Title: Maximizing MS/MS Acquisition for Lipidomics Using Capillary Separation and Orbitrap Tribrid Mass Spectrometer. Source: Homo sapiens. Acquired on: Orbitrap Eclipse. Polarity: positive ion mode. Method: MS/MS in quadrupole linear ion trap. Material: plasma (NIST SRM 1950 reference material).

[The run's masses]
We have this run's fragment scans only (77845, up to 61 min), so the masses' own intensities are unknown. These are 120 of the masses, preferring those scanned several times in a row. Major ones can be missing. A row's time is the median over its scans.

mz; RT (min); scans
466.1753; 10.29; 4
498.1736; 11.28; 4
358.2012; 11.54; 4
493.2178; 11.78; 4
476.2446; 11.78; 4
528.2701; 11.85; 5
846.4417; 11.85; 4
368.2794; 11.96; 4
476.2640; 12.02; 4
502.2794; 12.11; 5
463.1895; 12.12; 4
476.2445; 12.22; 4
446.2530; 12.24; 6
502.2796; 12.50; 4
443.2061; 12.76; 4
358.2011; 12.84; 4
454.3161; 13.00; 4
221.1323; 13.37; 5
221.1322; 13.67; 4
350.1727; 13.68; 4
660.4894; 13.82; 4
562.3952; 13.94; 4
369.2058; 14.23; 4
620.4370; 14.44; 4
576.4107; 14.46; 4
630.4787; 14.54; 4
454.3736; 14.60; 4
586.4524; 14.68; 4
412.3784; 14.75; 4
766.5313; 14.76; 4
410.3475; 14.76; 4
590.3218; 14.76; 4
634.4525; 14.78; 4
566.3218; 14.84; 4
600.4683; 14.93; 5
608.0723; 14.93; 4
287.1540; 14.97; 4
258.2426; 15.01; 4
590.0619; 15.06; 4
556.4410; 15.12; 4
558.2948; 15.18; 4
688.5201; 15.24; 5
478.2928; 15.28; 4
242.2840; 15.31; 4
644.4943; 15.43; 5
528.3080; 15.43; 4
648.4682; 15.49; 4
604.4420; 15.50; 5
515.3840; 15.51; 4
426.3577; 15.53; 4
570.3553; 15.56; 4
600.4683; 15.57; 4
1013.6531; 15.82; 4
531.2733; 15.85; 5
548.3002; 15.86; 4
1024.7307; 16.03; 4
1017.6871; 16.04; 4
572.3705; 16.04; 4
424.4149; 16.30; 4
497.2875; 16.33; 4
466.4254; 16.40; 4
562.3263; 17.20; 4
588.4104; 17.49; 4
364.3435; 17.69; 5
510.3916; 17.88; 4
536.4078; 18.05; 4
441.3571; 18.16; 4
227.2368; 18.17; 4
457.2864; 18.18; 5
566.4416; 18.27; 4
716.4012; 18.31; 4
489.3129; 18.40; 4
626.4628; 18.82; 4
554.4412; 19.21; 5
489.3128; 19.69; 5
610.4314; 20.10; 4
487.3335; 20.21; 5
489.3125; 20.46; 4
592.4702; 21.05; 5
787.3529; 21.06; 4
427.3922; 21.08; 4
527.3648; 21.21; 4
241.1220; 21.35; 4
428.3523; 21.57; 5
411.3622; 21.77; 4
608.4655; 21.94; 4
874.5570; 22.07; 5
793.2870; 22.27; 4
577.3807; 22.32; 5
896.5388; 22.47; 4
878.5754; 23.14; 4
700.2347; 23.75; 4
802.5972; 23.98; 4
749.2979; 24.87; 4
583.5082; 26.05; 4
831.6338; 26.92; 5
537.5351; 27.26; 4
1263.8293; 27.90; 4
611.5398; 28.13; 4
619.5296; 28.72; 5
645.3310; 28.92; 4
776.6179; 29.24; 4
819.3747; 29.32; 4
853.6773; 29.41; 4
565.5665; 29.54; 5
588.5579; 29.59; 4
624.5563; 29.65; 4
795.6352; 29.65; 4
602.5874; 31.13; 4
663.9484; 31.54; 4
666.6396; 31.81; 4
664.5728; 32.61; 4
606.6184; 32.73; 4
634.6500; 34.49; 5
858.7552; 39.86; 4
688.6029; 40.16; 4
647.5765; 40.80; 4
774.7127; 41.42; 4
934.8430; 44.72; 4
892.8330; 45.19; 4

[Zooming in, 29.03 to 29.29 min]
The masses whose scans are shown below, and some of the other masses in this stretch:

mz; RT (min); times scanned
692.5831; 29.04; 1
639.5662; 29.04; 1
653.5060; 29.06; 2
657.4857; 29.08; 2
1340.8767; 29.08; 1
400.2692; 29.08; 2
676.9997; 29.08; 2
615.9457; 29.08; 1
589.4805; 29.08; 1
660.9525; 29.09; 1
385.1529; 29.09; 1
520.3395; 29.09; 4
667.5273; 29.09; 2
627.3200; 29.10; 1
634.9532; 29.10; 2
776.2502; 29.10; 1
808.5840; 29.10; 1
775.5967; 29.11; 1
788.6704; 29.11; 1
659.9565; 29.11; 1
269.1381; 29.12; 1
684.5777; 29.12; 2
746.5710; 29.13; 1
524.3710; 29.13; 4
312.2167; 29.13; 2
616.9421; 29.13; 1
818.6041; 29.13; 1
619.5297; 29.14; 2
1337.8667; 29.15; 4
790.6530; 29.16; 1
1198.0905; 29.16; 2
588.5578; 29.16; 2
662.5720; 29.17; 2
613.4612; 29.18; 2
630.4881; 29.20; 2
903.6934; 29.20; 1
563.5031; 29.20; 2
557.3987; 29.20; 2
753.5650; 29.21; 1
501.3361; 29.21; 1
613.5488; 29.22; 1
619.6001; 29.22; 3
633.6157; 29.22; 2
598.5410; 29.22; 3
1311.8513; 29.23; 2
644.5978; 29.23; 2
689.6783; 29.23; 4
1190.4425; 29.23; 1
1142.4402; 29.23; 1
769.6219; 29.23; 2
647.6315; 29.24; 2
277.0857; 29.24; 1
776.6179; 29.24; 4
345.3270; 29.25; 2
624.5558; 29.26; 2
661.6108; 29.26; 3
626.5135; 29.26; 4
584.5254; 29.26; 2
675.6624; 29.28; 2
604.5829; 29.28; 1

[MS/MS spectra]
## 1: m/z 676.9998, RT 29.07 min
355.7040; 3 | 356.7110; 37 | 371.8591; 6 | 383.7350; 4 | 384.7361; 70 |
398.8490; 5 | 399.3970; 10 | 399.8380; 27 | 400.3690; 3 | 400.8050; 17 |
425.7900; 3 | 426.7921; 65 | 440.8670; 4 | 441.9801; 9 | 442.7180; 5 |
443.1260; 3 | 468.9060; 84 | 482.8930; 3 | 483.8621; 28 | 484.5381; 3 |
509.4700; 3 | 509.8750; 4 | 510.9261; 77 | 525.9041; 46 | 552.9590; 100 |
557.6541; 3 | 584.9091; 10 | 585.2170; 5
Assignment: Likely inorganic or metal-containing ion.

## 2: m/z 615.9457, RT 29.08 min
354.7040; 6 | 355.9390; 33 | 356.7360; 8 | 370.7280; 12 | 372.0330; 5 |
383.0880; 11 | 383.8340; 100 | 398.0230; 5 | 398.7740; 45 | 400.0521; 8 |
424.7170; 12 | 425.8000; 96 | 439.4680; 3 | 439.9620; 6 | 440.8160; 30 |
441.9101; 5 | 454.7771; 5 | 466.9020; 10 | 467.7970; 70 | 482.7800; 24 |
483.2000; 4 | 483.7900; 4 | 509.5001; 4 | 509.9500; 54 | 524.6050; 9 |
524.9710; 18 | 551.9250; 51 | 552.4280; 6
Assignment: Likely inorganic or metal-containing ion.

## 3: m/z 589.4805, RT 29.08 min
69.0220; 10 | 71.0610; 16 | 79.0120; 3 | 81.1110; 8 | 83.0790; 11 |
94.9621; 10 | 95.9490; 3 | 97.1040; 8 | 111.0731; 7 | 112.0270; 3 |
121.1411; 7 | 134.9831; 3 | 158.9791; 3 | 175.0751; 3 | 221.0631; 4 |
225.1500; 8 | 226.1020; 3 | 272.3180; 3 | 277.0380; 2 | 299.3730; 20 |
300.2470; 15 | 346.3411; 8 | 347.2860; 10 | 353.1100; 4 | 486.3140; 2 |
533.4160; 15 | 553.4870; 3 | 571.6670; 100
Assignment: Best ion formula, uncertain: C35H66NaO5+. Another ion of the same compound would help confirm this.

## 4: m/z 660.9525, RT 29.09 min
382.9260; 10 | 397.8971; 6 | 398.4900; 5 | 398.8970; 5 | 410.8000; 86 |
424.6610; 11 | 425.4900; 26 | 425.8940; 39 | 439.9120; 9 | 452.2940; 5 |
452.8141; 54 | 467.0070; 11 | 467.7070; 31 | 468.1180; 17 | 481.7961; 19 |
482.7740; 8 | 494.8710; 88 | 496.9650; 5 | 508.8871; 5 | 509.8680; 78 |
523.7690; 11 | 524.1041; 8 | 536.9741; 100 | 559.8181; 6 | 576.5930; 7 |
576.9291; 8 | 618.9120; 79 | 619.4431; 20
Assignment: Likely inorganic or metal-containing ion.

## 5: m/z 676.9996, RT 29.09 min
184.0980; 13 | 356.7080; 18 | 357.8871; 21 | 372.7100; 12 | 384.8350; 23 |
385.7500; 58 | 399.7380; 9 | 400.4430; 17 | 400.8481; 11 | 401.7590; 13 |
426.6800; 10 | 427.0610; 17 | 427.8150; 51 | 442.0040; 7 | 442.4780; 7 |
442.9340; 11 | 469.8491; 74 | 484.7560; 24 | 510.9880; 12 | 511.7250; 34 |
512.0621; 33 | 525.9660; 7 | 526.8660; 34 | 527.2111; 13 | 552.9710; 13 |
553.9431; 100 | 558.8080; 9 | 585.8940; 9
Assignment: Likely inorganic or metal-containing ion.

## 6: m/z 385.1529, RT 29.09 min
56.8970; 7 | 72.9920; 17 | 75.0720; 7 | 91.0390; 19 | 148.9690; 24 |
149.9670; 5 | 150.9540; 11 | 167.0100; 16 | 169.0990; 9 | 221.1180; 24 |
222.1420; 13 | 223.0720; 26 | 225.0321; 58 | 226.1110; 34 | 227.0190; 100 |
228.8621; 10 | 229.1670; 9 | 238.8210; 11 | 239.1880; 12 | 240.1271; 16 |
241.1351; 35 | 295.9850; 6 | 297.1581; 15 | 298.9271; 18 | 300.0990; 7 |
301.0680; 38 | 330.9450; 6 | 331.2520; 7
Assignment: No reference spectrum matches. No formula scored well.

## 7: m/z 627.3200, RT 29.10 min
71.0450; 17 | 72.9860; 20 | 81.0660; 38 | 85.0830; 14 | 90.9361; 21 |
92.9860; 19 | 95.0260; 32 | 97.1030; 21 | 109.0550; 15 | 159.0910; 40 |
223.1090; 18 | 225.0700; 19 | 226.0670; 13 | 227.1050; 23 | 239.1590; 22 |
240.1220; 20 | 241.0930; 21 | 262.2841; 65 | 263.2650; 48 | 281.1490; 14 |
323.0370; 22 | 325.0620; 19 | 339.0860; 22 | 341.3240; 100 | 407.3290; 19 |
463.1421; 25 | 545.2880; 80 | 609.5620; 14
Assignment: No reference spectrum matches. No formula scored well.

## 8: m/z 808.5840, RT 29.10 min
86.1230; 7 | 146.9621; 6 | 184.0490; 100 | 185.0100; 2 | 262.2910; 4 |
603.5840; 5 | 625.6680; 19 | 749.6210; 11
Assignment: Best ion formula, uncertain: C46H83NO8P+.

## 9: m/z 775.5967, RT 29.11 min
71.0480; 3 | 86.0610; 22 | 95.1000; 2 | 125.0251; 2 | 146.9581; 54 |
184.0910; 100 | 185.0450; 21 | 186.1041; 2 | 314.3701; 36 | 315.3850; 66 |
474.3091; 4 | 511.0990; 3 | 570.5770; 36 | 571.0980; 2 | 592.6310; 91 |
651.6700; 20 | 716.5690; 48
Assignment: Best ion formula, uncertain: C42H84N2O8P+.

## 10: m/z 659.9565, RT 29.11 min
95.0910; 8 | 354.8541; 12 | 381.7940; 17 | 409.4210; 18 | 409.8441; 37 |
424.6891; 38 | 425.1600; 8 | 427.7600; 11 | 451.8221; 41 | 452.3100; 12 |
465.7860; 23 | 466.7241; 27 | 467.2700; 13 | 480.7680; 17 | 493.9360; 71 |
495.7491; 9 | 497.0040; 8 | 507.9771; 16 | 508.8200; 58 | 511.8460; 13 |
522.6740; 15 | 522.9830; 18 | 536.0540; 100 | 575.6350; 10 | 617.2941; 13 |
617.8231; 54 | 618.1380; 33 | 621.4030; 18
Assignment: Likely inorganic or metal-containing ion.

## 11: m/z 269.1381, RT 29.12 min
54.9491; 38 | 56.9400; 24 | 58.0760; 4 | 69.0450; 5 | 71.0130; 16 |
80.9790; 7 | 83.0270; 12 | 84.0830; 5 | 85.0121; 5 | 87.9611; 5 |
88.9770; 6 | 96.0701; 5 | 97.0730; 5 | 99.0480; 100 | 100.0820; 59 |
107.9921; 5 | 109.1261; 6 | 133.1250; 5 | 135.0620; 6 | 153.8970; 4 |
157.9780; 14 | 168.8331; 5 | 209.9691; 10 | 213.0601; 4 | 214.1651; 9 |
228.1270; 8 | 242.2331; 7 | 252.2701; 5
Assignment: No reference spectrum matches. No formula scored well.

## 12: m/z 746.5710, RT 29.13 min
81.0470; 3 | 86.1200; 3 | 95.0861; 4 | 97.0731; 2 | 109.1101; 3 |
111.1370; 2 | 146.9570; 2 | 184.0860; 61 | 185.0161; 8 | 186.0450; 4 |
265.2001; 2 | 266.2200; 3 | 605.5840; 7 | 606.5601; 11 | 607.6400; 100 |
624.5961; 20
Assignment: Best ion formula, uncertain: C41H81NO8P+. A better scan would help confirm this. Much of the strong signal is not assigned to this ion.

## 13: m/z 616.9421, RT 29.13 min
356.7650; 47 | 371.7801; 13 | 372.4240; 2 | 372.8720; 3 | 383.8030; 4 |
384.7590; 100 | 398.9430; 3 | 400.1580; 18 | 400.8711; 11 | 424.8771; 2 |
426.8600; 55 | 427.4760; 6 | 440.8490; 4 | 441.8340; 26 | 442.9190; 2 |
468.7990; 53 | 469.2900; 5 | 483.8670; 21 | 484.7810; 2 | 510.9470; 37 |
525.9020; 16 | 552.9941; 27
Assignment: Likely inorganic or metal-containing ion.

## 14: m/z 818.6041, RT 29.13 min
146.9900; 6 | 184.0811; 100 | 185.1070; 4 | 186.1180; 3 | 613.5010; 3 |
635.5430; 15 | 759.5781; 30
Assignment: Best ion formula, uncertain: C48H85NO7P+. A better scan would help confirm this.

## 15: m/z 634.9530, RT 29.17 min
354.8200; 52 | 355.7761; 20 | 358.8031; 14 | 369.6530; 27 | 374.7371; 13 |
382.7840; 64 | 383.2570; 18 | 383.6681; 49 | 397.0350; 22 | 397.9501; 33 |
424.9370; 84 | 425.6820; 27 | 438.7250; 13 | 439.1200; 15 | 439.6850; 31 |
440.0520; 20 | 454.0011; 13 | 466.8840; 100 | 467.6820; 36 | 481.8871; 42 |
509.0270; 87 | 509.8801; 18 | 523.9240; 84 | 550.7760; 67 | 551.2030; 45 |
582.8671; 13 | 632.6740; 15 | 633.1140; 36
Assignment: Likely inorganic or metal-containing ion.

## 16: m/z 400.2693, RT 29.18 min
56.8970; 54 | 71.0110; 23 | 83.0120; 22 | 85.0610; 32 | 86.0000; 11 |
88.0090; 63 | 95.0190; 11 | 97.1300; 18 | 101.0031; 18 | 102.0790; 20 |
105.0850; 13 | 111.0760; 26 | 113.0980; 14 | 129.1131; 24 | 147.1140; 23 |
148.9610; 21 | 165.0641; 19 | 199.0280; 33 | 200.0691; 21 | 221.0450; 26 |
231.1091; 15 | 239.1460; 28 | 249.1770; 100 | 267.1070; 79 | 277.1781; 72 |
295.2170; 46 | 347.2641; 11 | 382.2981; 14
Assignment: Best ion formula, uncertain: C21H38NO6+. Much of the strong signal is not assigned to this ion.

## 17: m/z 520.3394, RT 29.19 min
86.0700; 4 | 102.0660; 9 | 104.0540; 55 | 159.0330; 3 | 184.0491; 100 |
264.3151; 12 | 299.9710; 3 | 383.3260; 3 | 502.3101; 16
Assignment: Best ion formula, uncertain: C26H51NO7P+. A better scan would help confirm this.

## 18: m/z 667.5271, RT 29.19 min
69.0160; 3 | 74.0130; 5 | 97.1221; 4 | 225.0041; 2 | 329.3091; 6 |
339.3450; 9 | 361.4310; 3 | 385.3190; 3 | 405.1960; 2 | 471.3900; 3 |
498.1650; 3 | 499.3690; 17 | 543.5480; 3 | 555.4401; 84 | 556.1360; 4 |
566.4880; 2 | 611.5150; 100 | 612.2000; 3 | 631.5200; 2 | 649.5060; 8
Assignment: Ion formula C41H72NaO5+; adduct and structure open. Another ion of the same compound would help confirm this.

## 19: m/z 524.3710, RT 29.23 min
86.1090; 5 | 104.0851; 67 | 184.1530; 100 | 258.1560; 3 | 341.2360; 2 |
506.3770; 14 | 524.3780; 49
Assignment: Ion formula C26H55NO7P+; adduct and structure open. A better scan would help confirm this. Much of the strong signal is not assigned to this ion.

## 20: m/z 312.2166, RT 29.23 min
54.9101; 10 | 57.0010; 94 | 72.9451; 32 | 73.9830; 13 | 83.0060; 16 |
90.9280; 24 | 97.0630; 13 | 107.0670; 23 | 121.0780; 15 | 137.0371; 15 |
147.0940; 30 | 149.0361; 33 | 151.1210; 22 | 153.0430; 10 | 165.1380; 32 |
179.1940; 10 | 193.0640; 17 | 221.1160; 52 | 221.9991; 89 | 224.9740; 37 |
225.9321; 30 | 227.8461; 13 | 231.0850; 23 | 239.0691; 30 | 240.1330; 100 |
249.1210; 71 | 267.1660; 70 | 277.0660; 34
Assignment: Best ion formula, uncertain: C17H30NO4+. Another ion of the same compound would help confirm this. Much of the strong signal is not assigned to this ion.

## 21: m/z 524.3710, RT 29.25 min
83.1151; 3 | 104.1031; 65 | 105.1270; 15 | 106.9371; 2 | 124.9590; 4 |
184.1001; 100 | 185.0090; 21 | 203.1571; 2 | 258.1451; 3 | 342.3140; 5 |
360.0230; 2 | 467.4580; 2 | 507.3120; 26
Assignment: Ion formula C26H55NO7P+; adduct and structure open.

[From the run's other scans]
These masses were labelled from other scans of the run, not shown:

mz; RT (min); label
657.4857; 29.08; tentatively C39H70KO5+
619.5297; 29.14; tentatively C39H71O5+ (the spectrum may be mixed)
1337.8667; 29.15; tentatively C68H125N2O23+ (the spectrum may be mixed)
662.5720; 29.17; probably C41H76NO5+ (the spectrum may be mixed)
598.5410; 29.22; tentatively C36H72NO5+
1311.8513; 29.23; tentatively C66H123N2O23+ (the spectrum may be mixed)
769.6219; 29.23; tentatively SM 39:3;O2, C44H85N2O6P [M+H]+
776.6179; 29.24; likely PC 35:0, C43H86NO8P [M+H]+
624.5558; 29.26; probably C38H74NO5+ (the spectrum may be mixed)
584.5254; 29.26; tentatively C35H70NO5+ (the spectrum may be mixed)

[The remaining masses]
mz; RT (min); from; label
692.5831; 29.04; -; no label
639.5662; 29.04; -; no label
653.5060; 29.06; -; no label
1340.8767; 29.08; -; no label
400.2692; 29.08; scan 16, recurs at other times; tentatively C21H38NO6+ (the spectrum may be mixed) (perhaps background, or a peak's tail)
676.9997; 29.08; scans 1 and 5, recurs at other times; probably an inorganic or metal-containing ion (perhaps background, or a peak's tail)
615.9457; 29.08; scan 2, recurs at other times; probably an inorganic or metal-containing ion (perhaps background, or a peak's tail)
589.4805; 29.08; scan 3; tentatively C35H66NaO5+
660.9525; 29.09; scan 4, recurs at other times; probably an inorganic or metal-containing ion (perhaps background, or a peak's tail)
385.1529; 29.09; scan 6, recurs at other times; no label (perhaps background, or a peak's tail)
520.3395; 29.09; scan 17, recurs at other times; tentatively C26H51NO7P+ (perhaps background, or a peak's tail)
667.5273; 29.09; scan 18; probably C41H72NaO5+
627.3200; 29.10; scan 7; no label
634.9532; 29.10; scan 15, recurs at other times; probably an inorganic or metal-containing ion (perhaps background, or a peak's tail)
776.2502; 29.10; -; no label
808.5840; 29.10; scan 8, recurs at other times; tentatively C46H83NO8P+ (perhaps background, or a peak's tail)
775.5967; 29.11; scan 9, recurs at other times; tentatively C42H84N2O8P+ (perhaps background, or a peak's tail)
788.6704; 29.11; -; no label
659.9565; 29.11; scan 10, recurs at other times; probably an inorganic or metal-containing ion (perhaps background, or a peak's tail)
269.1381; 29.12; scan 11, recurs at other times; no label (perhaps background, or a peak's tail)
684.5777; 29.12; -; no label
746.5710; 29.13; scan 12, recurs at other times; tentatively C41H81NO8P+ (the spectrum may be mixed) (perhaps background, or a peak's tail)
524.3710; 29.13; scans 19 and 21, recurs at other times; probably C26H55NO7P+ (the spectrum may be mixed) (perhaps background, or a peak's tail)
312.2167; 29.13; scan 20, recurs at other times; tentatively C17H30NO4+ (the spectrum may be mixed) (perhaps background, or a peak's tail)
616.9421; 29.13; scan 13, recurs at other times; probably an inorganic or metal-containing ion (perhaps background, or a peak's tail)
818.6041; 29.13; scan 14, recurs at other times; tentatively C48H85NO7P+ (perhaps background, or a peak's tail)
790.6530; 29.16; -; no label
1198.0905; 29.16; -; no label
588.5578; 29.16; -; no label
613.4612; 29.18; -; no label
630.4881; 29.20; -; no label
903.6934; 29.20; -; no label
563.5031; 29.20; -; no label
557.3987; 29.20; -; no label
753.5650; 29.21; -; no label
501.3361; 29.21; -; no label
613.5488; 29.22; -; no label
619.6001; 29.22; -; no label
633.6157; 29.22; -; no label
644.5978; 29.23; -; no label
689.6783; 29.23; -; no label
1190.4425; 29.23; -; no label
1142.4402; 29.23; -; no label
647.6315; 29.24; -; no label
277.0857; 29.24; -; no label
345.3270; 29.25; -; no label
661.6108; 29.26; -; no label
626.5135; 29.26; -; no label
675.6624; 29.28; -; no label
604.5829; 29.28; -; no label